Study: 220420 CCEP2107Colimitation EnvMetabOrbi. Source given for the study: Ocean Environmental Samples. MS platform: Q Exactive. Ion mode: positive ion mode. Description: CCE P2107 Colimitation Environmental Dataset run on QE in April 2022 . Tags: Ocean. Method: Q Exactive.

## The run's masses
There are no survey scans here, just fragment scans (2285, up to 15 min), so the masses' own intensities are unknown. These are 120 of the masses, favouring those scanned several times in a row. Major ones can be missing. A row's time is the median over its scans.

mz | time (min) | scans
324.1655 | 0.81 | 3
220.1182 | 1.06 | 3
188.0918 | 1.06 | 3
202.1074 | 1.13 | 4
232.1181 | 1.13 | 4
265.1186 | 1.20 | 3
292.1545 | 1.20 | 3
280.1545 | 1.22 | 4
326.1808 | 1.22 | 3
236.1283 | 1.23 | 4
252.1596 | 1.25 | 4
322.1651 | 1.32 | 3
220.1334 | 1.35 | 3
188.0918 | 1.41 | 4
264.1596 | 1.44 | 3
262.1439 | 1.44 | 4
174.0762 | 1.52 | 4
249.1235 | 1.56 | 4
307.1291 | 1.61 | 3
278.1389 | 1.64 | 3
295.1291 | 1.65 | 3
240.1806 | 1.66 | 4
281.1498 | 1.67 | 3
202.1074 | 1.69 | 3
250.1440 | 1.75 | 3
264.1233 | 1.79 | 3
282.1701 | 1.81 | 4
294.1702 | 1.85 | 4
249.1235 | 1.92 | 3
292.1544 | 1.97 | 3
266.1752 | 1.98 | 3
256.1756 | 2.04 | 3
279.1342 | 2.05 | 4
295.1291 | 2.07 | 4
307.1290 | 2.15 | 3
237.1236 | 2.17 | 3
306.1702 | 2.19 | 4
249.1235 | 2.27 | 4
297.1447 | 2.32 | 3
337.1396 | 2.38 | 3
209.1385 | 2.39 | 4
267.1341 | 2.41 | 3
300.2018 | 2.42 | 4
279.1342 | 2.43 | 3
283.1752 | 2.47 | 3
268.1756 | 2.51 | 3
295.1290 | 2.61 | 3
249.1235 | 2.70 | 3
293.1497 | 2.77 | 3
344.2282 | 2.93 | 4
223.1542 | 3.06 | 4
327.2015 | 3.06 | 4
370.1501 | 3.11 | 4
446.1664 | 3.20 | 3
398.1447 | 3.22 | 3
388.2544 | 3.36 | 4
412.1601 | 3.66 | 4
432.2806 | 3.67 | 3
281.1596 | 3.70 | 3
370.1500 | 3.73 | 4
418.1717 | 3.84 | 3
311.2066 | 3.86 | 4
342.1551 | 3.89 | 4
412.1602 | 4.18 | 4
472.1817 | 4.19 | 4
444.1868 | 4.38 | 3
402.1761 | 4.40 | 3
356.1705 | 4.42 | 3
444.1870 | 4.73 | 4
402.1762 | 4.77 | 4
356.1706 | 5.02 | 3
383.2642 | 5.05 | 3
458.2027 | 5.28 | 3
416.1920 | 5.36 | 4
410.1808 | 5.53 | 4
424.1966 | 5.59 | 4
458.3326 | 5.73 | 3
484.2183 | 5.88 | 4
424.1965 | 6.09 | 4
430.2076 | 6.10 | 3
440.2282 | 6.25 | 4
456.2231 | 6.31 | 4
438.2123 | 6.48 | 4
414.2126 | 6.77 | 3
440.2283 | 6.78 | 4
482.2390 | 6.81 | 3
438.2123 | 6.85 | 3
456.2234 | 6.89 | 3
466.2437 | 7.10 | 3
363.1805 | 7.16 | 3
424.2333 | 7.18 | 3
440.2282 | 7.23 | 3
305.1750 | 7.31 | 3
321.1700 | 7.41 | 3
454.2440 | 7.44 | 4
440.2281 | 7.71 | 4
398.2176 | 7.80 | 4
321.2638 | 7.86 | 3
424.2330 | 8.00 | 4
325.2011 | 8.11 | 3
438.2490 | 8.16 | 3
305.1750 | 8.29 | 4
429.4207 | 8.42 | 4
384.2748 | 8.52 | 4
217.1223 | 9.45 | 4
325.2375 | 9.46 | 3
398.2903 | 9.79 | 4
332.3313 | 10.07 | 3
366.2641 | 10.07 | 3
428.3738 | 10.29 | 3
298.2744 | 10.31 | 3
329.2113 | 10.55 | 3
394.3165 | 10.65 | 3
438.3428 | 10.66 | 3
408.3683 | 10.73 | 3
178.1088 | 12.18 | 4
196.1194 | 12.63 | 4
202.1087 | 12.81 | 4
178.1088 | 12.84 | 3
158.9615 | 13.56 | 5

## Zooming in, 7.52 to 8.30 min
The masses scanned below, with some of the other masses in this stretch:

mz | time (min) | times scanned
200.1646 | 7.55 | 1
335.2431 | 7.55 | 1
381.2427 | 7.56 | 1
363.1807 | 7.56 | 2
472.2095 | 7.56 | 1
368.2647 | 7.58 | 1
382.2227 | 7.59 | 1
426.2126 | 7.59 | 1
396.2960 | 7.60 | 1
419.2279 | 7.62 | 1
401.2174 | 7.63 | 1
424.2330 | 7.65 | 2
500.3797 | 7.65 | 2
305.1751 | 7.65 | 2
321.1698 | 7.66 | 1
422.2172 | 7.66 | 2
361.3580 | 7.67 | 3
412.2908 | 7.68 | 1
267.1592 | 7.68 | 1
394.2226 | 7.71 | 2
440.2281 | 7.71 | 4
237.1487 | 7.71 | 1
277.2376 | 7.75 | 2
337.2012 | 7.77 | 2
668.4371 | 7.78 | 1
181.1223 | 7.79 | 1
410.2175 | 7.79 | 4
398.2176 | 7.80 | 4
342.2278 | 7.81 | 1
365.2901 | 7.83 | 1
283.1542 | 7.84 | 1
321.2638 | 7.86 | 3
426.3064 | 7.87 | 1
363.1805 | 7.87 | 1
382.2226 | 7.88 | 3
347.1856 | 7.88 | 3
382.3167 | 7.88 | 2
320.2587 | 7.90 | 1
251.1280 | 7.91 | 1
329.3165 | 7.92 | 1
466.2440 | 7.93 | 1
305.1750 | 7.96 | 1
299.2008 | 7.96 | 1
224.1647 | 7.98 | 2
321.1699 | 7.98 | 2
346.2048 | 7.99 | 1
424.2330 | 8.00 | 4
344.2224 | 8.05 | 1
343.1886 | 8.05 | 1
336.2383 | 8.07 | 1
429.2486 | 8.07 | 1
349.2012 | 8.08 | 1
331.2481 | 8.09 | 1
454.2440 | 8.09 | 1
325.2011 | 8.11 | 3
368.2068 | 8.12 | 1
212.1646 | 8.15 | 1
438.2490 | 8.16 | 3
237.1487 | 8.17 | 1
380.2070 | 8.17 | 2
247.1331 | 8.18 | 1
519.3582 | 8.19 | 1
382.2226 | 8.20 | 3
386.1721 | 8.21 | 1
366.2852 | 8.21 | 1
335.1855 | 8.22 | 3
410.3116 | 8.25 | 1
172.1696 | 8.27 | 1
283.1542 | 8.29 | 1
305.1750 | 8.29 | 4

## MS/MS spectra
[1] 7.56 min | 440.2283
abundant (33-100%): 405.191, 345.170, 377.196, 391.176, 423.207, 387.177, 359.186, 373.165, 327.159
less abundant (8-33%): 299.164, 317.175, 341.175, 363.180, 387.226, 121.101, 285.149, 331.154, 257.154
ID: The ion is C22H34NO8+.
Assigned peaks: m/z 405.191 C22H29O7+; m/z 391.176 C21H27O7+; m/z 387.226 C19H33NO7+•; m/z 377.196 C21H29O6+; m/z 373.165 C21H25O6+; m/z 363.180 C20H27O6+; m/z 359.186 C21H27O5+; m/z 345.170 C20H25O5+; m/z 341.175 C21H25O4+; m/z 331.154 C19H23O5+; m/z 327.159 C20H23O4+; m/z 317.175 C19H25O4+; m/z 299.164 C19H23O3+; m/z 257.154 C17H21O2+; m/z 121.101 C9H13+

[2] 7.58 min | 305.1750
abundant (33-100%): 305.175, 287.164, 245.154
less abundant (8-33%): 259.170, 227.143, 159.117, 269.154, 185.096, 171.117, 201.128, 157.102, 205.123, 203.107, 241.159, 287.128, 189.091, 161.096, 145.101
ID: The ion is C18H25O4+.
Assigned peaks: m/z 305.175 C18H25O4+ precursor; m/z 287.164 C18H23O3+; m/z 269.154 C18H21O2+; m/z 259.170 C17H23O2+; m/z 245.154 C16H21O2+; m/z 241.159 C17H21O+; m/z 227.143 C16H19O+; m/z 205.123 C13H17O2+; m/z 203.107 C13H15O2+; m/z 201.128 C14H17O+; m/z 189.091 C12H13O2+; m/z 185.096 C13H13O+; m/z 171.117 C13H15+; m/z 161.096 C11H13O+; m/z 159.117 C12H15+; m/z 157.102 C12H13+; m/z 145.101 C11H13+

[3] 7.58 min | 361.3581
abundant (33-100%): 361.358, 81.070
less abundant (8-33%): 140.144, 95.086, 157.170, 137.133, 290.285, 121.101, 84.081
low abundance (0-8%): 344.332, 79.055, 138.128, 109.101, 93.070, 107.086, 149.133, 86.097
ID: C24H45N2+; most likely C24H44N2 as [M+H]+. No structure assigned.
Ranked candidates for C24H44N2 [M+H]+: CC(C)=CCCC(C)=CCCC(C)=CCN(CC=C(C)C)CCCCN (in silico), p=0.21; not listed, p=0.79
Assigned peaks: m/z 361.358 C24H45N2+ precursor; m/z 344.332 C24H42N+; m/z 290.285 C20H36N+; m/z 157.170 C9H21N2+; m/z 149.133 C11H17+; m/z 140.144 C9H18N+; m/z 138.128 C9H16N+; m/z 137.133 C10H17+; m/z 121.101 C9H13+; m/z 109.101 C8H13+; m/z 107.086 C8H11+; m/z 95.086 C7H11+; m/z 93.070 C7H9+; m/z 86.097 C5H12N+; m/z 84.081 C5H10N+; m/z 81.070 C6H9+; m/z 79.055 C6H7+

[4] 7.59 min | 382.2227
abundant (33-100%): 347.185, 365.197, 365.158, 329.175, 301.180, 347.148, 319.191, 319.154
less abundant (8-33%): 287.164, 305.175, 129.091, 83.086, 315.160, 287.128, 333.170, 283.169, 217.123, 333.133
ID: C20H32NO6+; most likely C20H28O6 as [M+NH4]+. No structure assigned.
Assigned peaks: m/z 365.197 C20H29O6+; m/z 347.185 C20H27O5+; m/z 333.170 C19H25O5+; m/z 329.175 C20H25O4+; m/z 319.191 C19H27O4+; m/z 319.154 C18H23O5+; m/z 315.160 C19H23O4+; m/z 305.175 C18H25O4+; m/z 301.180 C19H25O3+; m/z 287.164 C18H23O3+; m/z 287.128 C17H19O4+; m/z 283.169 C19H23O2+; m/z 217.123 C14H17O2+; m/z 129.091 C7H13O2+; m/z 83.086 C6H11+

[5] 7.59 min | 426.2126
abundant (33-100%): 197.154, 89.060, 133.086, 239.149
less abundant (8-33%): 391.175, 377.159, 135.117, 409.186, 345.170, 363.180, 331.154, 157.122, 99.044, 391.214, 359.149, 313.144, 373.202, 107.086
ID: The ion is C21H32NO8+.
Assigned peaks: m/z 409.186 C21H29O8+; m/z 391.175 C21H27O7+; m/z 377.159 C20H25O7+; m/z 363.180 C20H27O6+; m/z 359.149 C20H23O6+; m/z 345.170 C20H25O5+; m/z 331.154 C19H23O5+; m/z 313.144 C19H21O4+; m/z 239.149 C10H23O6+; m/z 197.154 C12H21O2+; m/z 157.122 C9H17O2+; m/z 135.117 C10H15+; m/z 133.086 C6H13O3+; m/z 107.086 C8H11+; m/z 99.044 C5H7O2+; m/z 89.060 C4H9O2+

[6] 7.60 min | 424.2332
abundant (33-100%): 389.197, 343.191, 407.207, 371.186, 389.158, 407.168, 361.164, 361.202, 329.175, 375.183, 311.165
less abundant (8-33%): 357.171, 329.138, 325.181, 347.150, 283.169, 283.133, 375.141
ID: C22H34NO7+; most likely C22H30O7 as [M+NH4]+. No structure assigned.
Assigned peaks: m/z 407.207 C22H31O7+; m/z 389.197 C22H29O6+; m/z 371.186 C22H27O5+; m/z 361.202 C21H29O5+; m/z 361.164 C20H25O6+; m/z 347.150 C19H23O6+; m/z 343.191 C21H27O4+; m/z 329.175 C20H25O4+; m/z 329.138 C19H21O5+; m/z 325.181 C21H25O3+; m/z 311.165 C20H23O3+; m/z 283.169 C19H23O2+

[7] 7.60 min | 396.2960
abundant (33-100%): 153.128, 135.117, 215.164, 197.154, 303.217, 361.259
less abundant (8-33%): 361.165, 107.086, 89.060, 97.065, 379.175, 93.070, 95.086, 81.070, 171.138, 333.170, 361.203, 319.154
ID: Tentative formulas, best first: C19H42NO7+ 0.62. Top candidate: [M+NH4]+ of C19H38O7. Assuming C19H42NO7+: assigned product ions: 361.259 C19H37O6+, 303.217 C16H31O5+, 215.164 C12H23O3+, 197.154 C12H21O2+, 171.138 C10H19O2+, 153.128 C10H17O+, 135.117 C10H15+, 107.086 C8H11+, 97.065 C6H9O+, 95.086 C7H11+, 93.070 C7H9+, 89.060 C4H9O2+, 81.070 C6H9+. Losses from the precursor: H2O + NH3 to 361.259.

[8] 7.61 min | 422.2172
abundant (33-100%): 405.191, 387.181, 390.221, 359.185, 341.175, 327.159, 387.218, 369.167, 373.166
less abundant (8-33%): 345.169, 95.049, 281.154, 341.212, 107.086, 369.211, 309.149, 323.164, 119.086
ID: C22H32NO7+; most likely C22H28O7 as [M+NH4]+. No structure assigned.
Assigned peaks: m/z 405.191 C22H29O7+; m/z 387.181 C22H27O6+; m/z 373.166 C21H25O6+; m/z 359.185 C21H27O5+; m/z 345.169 C20H25O5+; m/z 341.175 C21H25O4+; m/z 327.159 C20H23O4+; m/z 323.164 C21H23O3+; m/z 309.149 C20H21O3+; m/z 281.154 C19H21O2+; m/z 119.086 C9H11+; m/z 107.086 C8H11+; m/z 95.049 C6H7O+

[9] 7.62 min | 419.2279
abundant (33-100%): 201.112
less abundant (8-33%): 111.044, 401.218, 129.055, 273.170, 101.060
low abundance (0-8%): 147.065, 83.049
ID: [M+H]+ of C20H34O9; probably (AA-BD)2 linear, O=C(O)CCCCC(=O)OCCCCOC(=O)CCCCC(=O)OCCCCO or a near isomer.
Ranked candidates for C20H34O9 [M+H]+: (AA-BD)2 linear, O=C(O)CCCCC(=O)OCCCCOC(=O)CCCCC(=O)OCCCCO, p=0.18; not listed, p=0.82
Assigned peaks: m/z 401.218 C20H33O8+; m/z 273.170 C14H25O5+; m/z 201.112 C10H17O4+; m/z 147.065 C6H11O4+; m/z 129.055 C6H9O3+; m/z 111.044 C6H7O2+; m/z 101.060 C5H9O2+; m/z 83.049 C5H7O+

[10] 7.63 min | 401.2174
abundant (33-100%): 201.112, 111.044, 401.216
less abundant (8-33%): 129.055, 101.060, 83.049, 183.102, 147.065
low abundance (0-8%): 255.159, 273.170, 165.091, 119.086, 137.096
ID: Appears at about the same time as scan 9, and together they fit one molecule, C20H34O9, as [M+H]+ there and [M+H-H2O]+ here. That would make the ion C20H33O8+.
Assigned peaks: m/z 401.216 C20H33O8+ precursor; m/z 273.170 C14H25O5+; m/z 255.159 C14H23O4+; m/z 201.112 C10H17O4+; m/z 183.102 C10H15O3+; m/z 165.091 C10H13O2+; m/z 147.065 C6H11O4+; m/z 137.096 C9H13O+; m/z 129.055 C6H9O3+; m/z 119.086 C9H11+; m/z 111.044 C6H7O2+; m/z 101.060 C5H9O2+; m/z 83.049 C5H7O+

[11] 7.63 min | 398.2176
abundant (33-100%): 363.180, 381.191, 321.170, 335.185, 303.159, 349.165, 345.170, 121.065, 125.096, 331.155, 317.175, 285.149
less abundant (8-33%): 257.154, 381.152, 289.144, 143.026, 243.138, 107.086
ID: C20H32NO7+; most likely C20H28O7 as [M+NH4]+. No structure assigned.
Assigned peaks: m/z 381.191 C20H29O7+; m/z 363.180 C20H27O6+; m/z 349.165 C19H25O6+; m/z 345.170 C20H25O5+; m/z 335.185 C19H27O5+; m/z 331.155 C19H23O5+; m/z 321.170 C18H25O5+; m/z 317.175 C19H25O4+; m/z 303.159 C18H23O4+; m/z 289.144 C17H21O4+; m/z 285.149 C18H21O3+; m/z 257.154 C17H21O2+; m/z 125.096 C8H13O+; m/z 121.065 C8H9O+; m/z 107.086 C8H11+

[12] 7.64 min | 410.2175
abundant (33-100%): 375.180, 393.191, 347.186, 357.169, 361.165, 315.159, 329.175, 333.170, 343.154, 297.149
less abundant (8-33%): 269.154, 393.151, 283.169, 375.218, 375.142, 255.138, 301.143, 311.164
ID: C21H32NO7+; most likely C21H28O7 as [M+NH4]+. No structure assigned.
Assigned peaks: m/z 393.191 C21H29O7+; m/z 375.180 C21H27O6+; m/z 361.165 C20H25O6+; m/z 357.169 C21H25O5+; m/z 347.186 C20H27O5+; m/z 343.154 C20H23O5+; m/z 333.170 C19H25O5+; m/z 329.175 C20H25O4+; m/z 315.159 C19H23O4+; m/z 311.164 C20H23O3+; m/z 301.143 C18H21O4+; m/z 297.149 C19H21O3+; m/z 283.169 C19H23O2+; m/z 269.154 C18H21O2+

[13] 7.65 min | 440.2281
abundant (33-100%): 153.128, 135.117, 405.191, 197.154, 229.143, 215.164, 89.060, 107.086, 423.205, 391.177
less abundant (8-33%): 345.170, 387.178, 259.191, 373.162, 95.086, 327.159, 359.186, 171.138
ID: C22H34NO8+; most likely C22H30O8 as [M+NH4]+. No structure assigned.
Assigned peaks: m/z 405.191 C22H29O7+; m/z 359.186 C21H27O5+; m/z 345.170 C20H25O5+; m/z 327.159 C20H23O4+; m/z 259.191 C14H27O4+; m/z 215.164 C12H23O3+; m/z 197.154 C12H21O2+; m/z 171.138 C10H19O2+; m/z 153.128 C10H17O+; m/z 135.117 C10H15+; m/z 107.086 C8H11+; m/z 95.086 C7H11+; m/z 89.060 C4H9O2+

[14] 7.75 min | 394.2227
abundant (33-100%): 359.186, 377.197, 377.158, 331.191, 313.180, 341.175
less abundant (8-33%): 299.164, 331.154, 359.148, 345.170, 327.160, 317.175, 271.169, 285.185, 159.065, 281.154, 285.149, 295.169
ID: C21H32NO6+; most likely C21H28O6 as [M+NH4]+. No structure assigned.
Assigned peaks: m/z 377.197 C21H29O6+; m/z 359.186 C21H27O5+; m/z 345.170 C20H25O5+; m/z 341.175 C21H25O4+; m/z 331.191 C20H27O4+; m/z 331.154 C19H23O5+; m/z 327.160 C20H23O4+; m/z 317.175 C19H25O4+; m/z 313.180 C20H25O3+; m/z 299.164 C19H23O3+; m/z 295.169 C20H23O2+; m/z 285.185 C19H25O2+; m/z 285.149 C18H21O3+; m/z 281.154 C19H21O2+; m/z 271.169 C18H23O2+; m/z 159.065 C7H11O4+

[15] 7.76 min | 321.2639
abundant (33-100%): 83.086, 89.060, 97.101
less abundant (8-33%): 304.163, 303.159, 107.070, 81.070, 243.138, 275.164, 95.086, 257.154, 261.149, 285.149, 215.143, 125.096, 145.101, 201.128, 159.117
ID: C17H37O5+; most likely C17H36O5 as [M+H]+. No structure assigned.
Assigned peaks: m/z 159.117 C12H15+; m/z 145.101 C11H13+; m/z 125.096 C8H13O+; m/z 107.070 C4H11O3+; m/z 97.101 C7H13+; m/z 95.086 C7H11+; m/z 83.086 C6H11+; m/z 81.070 C6H9+

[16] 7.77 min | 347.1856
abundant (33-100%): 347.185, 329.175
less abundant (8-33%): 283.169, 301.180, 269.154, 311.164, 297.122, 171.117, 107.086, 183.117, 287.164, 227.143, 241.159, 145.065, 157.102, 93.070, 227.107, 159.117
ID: The ion is C20H27O5+.
Assigned peaks: m/z 347.185 C20H27O5+ precursor; m/z 329.175 C20H25O4+; m/z 311.164 C20H23O3+; m/z 301.180 C19H25O3+; m/z 287.164 C18H23O3+; m/z 283.169 C19H23O2+; m/z 269.154 C18H21O2+; m/z 241.159 C17H21O+; m/z 227.143 C16H19O+; m/z 227.107 C15H15O2+; m/z 183.117 C14H15+; m/z 171.117 C13H15+; m/z 159.117 C12H15+; m/z 157.102 C12H13+; m/z 145.065 C10H9O+; m/z 107.086 C8H11+; m/z 93.070 C7H9+

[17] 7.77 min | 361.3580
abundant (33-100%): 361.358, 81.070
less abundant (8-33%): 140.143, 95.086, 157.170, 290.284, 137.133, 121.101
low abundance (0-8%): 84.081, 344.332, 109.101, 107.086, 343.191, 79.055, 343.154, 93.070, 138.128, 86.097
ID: C24H45N2+; most likely C24H44N2 as [M+H]+. No structure assigned.
Ranked candidates for C24H44N2 [M+H]+: CC(C)=CCCC(C)=CCCC(C)=CCN(CC=C(C)C)CCCCN (in silico), p=0.21; not listed, p=0.79
Assigned peaks: m/z 361.358 C24H45N2+ precursor; m/z 344.332 C24H42N+; m/z 290.284 C20H36N+; m/z 157.170 C9H21N2+; m/z 140.143 C9H18N+; m/z 138.128 C9H16N+; m/z 137.133 C10H17+; m/z 121.101 C9H13+; m/z 109.101 C8H13+; m/z 107.086 C8H11+; m/z 95.086 C7H11+; m/z 93.070 C7H9+; m/z 86.097 C5H12N+; m/z 84.081 C5H10N+; m/z 81.070 C6H9+; m/z 79.055 C6H7+

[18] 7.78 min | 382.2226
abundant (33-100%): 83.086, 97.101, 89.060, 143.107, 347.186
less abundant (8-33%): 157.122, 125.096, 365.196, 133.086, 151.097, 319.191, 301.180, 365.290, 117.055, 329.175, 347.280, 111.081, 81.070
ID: C20H32NO6+; most likely C20H28O6 as [M+NH4]+. No structure assigned.
Assigned peaks: m/z 365.196 C20H29O6+; m/z 347.186 C20H27O5+; m/z 329.175 C20H25O4+; m/z 319.191 C19H27O4+; m/z 301.180 C19H25O3+; m/z 157.122 C9H17O2+; m/z 151.097 C6H15O4+; m/z 143.107 C8H15O2+; m/z 133.086 C6H13O3+; m/z 125.096 C8H13O+; m/z 117.055 C5H9O3+; m/z 111.081 C7H11O+; m/z 97.101 C7H13+; m/z 89.060 C4H9O2+; m/z 83.086 C6H11+; m/z 81.070 C6H9+

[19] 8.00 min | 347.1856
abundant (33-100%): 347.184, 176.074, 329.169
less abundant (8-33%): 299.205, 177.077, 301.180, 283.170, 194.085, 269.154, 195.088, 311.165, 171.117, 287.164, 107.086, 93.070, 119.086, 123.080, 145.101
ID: Tentative composition C20H27O5+.
Assigned peaks: m/z 347.184 C20H27O5+ precursor; m/z 311.165 C20H23O3+; m/z 301.180 C19H25O3+; m/z 287.164 C18H23O3+; m/z 283.170 C19H23O2+; m/z 269.154 C18H21O2+; m/z 171.117 C13H15+; m/z 145.101 C11H13+; m/z 123.080 C8H11O+; m/z 119.086 C9H11+; m/z 107.086 C8H11+; m/z 93.070 C7H9+

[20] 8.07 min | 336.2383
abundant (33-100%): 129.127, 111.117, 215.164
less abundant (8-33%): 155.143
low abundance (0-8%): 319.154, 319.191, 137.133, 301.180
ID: C16H34NO6+; most likely C16H30O6 as [M+NH4]+. No structure assigned.
Assigned peaks: m/z 215.164 C12H23O3+; m/z 155.143 C10H19O+; m/z 137.133 C10H17+; m/z 129.127 C8H17O+; m/z 111.117 C8H15+

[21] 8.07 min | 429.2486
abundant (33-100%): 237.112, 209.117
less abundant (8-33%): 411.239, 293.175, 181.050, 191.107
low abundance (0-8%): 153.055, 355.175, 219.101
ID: The ion is C22H37O8+.
Assigned peaks: m/z 411.239 C22H35O7+; m/z 355.175 C18H27O7+; m/z 293.175 C17H25O4+; m/z 237.112 C13H17O4+; m/z 219.101 C13H15O3+; m/z 209.117 C12H17O3+; m/z 191.107 C12H15O2+; m/z 181.050 C9H9O4+; m/z 153.055 C8H9O3+

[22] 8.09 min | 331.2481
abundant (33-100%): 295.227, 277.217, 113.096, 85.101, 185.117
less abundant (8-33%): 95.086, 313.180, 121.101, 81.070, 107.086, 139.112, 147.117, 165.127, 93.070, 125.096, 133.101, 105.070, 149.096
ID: C18H35O5+; most likely C18H34O5 as [M+H]+. No structure assigned.
Assigned peaks: m/z 295.227 C18H31O3+; m/z 277.217 C18H29O2+; m/z 185.117 C10H17O3+; m/z 165.127 C11H17O+; m/z 149.096 C10H13O+; m/z 147.117 C11H15+; m/z 139.112 C9H15O+; m/z 133.101 C10H13+; m/z 125.096 C8H13O+; m/z 121.101 C9H13+; m/z 113.096 C7H13O+; m/z 107.086 C8H11+; m/z 105.070 C8H9+; m/z 95.086 C7H11+; m/z 93.070 C7H9+; m/z 85.101 C6H13+; m/z 81.070 C6H9+

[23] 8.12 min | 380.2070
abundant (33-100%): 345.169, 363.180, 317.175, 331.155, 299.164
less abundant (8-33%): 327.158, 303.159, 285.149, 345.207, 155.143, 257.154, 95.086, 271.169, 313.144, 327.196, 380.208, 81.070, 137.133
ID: C20H30NO6+; most likely C20H26O6 as [M+NH4]+. No structure assigned.
Assigned peaks: m/z 380.208 C20H30NO6+ precursor; m/z 363.180 C20H27O6+; m/z 345.169 C20H25O5+; m/z 331.155 C19H23O5+; m/z 317.175 C19H25O4+; m/z 313.144 C19H21O4+; m/z 303.159 C18H23O4+; m/z 299.164 C19H23O3+; m/z 285.149 C18H21O3+; m/z 271.169 C18H23O2+; m/z 257.154 C17H21O2+; m/z 155.143 C10H19O+; m/z 137.133 C10H17+; m/z 95.086 C7H11+; m/z 81.070 C6H9+

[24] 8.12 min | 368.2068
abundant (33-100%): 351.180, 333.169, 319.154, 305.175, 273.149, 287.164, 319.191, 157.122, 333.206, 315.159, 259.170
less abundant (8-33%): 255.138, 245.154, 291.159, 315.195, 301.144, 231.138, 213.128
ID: C19H30NO6+; most likely C19H26O6 as [M+NH4]+. No structure assigned.
Assigned peaks: m/z 351.180 C19H27O6+; m/z 333.169 C19H25O5+; m/z 319.154 C18H23O5+; m/z 315.159 C19H23O4+; m/z 305.175 C18H25O4+; m/z 301.144 C18H21O4+; m/z 291.159 C17H23O4+; m/z 287.164 C18H23O3+; m/z 273.149 C17H21O3+; m/z 259.170 C17H23O2+; m/z 255.138 C17H19O2+; m/z 245.154 C16H21O2+; m/z 231.138 C15H19O2+; m/z 157.122 C9H17O2+

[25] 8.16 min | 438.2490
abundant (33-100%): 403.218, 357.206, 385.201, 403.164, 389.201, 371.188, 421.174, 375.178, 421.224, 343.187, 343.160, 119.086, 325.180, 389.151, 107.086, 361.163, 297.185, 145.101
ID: C23H36NO7+; most likely C23H32O7 as [M+NH4]+. No structure assigned.
Assigned peaks: m/z 385.201 C23H29O5+; m/z 357.206 C22H29O4+; m/z 325.180 C21H25O3+; m/z 297.185 C20H25O2+; m/z 145.101 C11H13+; m/z 119.086 C9H11+; m/z 107.086 C8H11+

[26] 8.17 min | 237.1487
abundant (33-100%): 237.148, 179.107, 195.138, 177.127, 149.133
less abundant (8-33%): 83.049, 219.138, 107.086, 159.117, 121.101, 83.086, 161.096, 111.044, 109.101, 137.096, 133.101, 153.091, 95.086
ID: C14H21O3+; most likely C14H20O3 as [M+H]+. No structure assigned.
Assigned peaks: m/z 237.148 C14H21O3+ precursor; m/z 219.138 C14H19O2+; m/z 195.138 C12H19O2+; m/z 179.107 C11H15O2+; m/z 177.127 C12H17O+; m/z 161.096 C11H13O+; m/z 159.117 C12H15+; m/z 153.091 C9H13O2+; m/z 149.133 C11H17+; m/z 137.096 C9H13O+; m/z 133.101 C10H13+; m/z 121.101 C9H13+; m/z 111.044 C6H7O2+; m/z 109.101 C8H13+; m/z 107.086 C8H11+; m/z 95.086 C7H11+; m/z 83.086 C6H11+; m/z 83.049 C5H7O+

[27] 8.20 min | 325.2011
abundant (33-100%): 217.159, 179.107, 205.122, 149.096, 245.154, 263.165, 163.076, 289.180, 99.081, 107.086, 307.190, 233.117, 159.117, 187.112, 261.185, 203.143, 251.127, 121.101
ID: The ion is C18H29O5+.
Assigned peaks: m/z 307.190 C18H27O4+; m/z 289.180 C18H25O3+; m/z 263.165 C16H23O3+; m/z 261.185 C17H25O2+; m/z 251.127 C14H19O4+; m/z 245.154 C16H21O2+; m/z 217.159 C15H21O+; m/z 205.122 C13H17O2+; m/z 203.143 C14H19O+; m/z 179.107 C11H15O2+; m/z 163.076 C10H11O2+; m/z 159.117 C12H15+; m/z 149.096 C10H13O+; m/z 121.101 C9H13+; m/z 107.086 C8H11+; m/z 99.081 C6H11O+

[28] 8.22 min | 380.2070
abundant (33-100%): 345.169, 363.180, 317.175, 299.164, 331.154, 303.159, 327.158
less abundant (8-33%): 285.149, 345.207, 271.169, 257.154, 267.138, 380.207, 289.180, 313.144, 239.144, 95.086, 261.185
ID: C20H30NO6+; most likely C20H26O6 as [M+NH4]+. No structure assigned.
Assigned peaks: m/z 380.207 C20H30NO6+ precursor; m/z 363.180 C20H27O6+; m/z 331.154 C19H23O5+; m/z 317.175 C19H25O4+; m/z 313.144 C19H21O4+; m/z 303.159 C18H23O4+; m/z 299.164 C19H23O3+; m/z 289.180 C18H25O3+; m/z 285.149 C18H21O3+; m/z 271.169 C18H23O2+; m/z 267.138 C18H19O2+; m/z 261.185 C17H25O2+; m/z 257.154 C17H21O2+; m/z 239.144 C17H19O+; m/z 95.086 C7H11+

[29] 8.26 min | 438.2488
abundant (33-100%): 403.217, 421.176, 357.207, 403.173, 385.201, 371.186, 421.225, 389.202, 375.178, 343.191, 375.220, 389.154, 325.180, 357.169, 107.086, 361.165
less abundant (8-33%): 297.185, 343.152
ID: C23H36NO7+; most likely C23H32O7 as [M+NH4]+. No structure assigned.
Assigned peaks: m/z 385.201 C23H29O5+; m/z 371.186 C22H27O5+; m/z 361.165 C20H25O6+; m/z 357.207 C22H29O4+; m/z 357.169 C21H25O5+; m/z 343.191 C21H27O4+; m/z 325.180 C21H25O3+; m/z 297.185 C20H25O2+; m/z 107.086 C8H11+

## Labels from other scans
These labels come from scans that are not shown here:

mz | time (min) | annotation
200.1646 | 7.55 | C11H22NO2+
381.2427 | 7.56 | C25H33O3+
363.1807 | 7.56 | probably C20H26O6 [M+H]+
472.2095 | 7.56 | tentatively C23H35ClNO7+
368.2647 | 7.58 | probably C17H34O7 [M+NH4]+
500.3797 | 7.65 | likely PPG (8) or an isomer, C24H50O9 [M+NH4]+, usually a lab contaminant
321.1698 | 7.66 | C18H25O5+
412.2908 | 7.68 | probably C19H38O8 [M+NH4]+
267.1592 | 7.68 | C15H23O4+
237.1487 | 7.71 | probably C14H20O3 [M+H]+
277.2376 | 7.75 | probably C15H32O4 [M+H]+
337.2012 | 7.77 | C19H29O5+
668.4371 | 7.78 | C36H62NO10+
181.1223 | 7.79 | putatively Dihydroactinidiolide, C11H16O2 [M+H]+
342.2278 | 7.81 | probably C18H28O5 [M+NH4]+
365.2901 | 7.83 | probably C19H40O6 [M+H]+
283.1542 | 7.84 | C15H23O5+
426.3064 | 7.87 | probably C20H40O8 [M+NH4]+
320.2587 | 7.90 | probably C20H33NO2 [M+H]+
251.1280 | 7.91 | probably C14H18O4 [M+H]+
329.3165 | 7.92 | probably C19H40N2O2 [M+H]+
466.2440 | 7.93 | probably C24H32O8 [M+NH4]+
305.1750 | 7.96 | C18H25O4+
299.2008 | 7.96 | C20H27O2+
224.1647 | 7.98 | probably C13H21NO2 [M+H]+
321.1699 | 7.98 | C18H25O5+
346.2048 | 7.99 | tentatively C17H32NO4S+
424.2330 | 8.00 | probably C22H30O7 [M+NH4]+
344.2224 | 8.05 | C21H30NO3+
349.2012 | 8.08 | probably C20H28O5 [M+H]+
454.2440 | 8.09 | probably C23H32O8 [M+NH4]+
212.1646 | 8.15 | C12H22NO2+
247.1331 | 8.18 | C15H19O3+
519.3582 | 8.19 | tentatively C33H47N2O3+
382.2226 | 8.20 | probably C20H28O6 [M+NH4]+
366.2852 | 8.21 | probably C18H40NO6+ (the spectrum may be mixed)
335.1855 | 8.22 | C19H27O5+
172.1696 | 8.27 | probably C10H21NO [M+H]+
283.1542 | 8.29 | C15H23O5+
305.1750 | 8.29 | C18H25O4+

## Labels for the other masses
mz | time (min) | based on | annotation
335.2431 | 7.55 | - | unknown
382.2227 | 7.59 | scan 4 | probably C20H28O6 [M+NH4]+
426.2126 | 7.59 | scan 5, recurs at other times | C21H32NO8+ (perhaps background, or a peak's tail)
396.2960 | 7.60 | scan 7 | unknown
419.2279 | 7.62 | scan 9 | likely (AA-BD)2 linear or an isomer, C20H34O9 [M+H]+, usually a lab contaminant
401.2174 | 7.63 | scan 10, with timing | probably [M+H-H2O]+ of the molecule that gives 419.2279 (likely (AA-BD)2 linear or an isomer), usually a lab contaminant
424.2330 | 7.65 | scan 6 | probably C22H30O7 [M+NH4]+
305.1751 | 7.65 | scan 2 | C18H25O4+
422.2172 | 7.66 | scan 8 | probably C22H28O7 [M+NH4]+
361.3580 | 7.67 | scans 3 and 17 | probably C24H44N2 [M+H]+
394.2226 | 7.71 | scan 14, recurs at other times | probably C21H28O6 [M+NH4]+ (perhaps background, or a peak's tail)
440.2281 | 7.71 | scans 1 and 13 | probably C22H30O8 [M+NH4]+
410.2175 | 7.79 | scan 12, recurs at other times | probably C21H28O7 [M+NH4]+ (perhaps background, or a peak's tail)
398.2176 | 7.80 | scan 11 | probably C20H28O7 [M+NH4]+
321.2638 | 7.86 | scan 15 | probably C17H36O5 [M+H]+
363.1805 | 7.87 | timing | probably [M+H-H2O]+ of the molecule that gives 398.2176 (C20H28O7)
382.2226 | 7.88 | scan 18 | probably C20H28O6 [M+NH4]+
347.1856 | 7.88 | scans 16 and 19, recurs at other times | C20H27O5+ (perhaps background, or a peak's tail)
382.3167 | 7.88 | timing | probably [M+NH4]+ of the molecule that gives 365.2901 (C19H40O6)
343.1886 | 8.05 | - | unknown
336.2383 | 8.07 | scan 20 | probably C16H30O6 [M+NH4]+
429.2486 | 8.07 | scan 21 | C22H37O8+
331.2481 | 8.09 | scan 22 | probably C18H34O5 [M+H]+
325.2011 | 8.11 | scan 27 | C18H29O5+
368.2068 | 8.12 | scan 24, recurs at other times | probably C19H26O6 [M+NH4]+ (perhaps background, or a peak's tail)
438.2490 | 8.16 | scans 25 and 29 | probably C23H32O7 [M+NH4]+
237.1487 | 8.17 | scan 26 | probably C14H20O3 [M+H]+
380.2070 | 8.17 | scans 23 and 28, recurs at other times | probably C20H26O6 [M+NH4]+ (perhaps background, or a peak's tail)
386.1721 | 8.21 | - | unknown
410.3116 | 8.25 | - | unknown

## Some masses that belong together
- At 7.62 min, 2 masses probably come from one molecule, likely (AA-BD)2 linear or an isomer (C20H34O9), usually a lab contaminant: 419.2279 [M+H]+ and 401.2174 [M+H-H2O]+.
- At 7.80 min, 2 masses probably come from one molecule, C20H28O7: 398.2176 [M+NH4]+ and 363.1805 [M+H-H2O]+.
- At 7.83 min, 2 masses probably come from one molecule, C19H40O6: 365.2901 [M+H]+ and 382.3167 [M+NH4]+.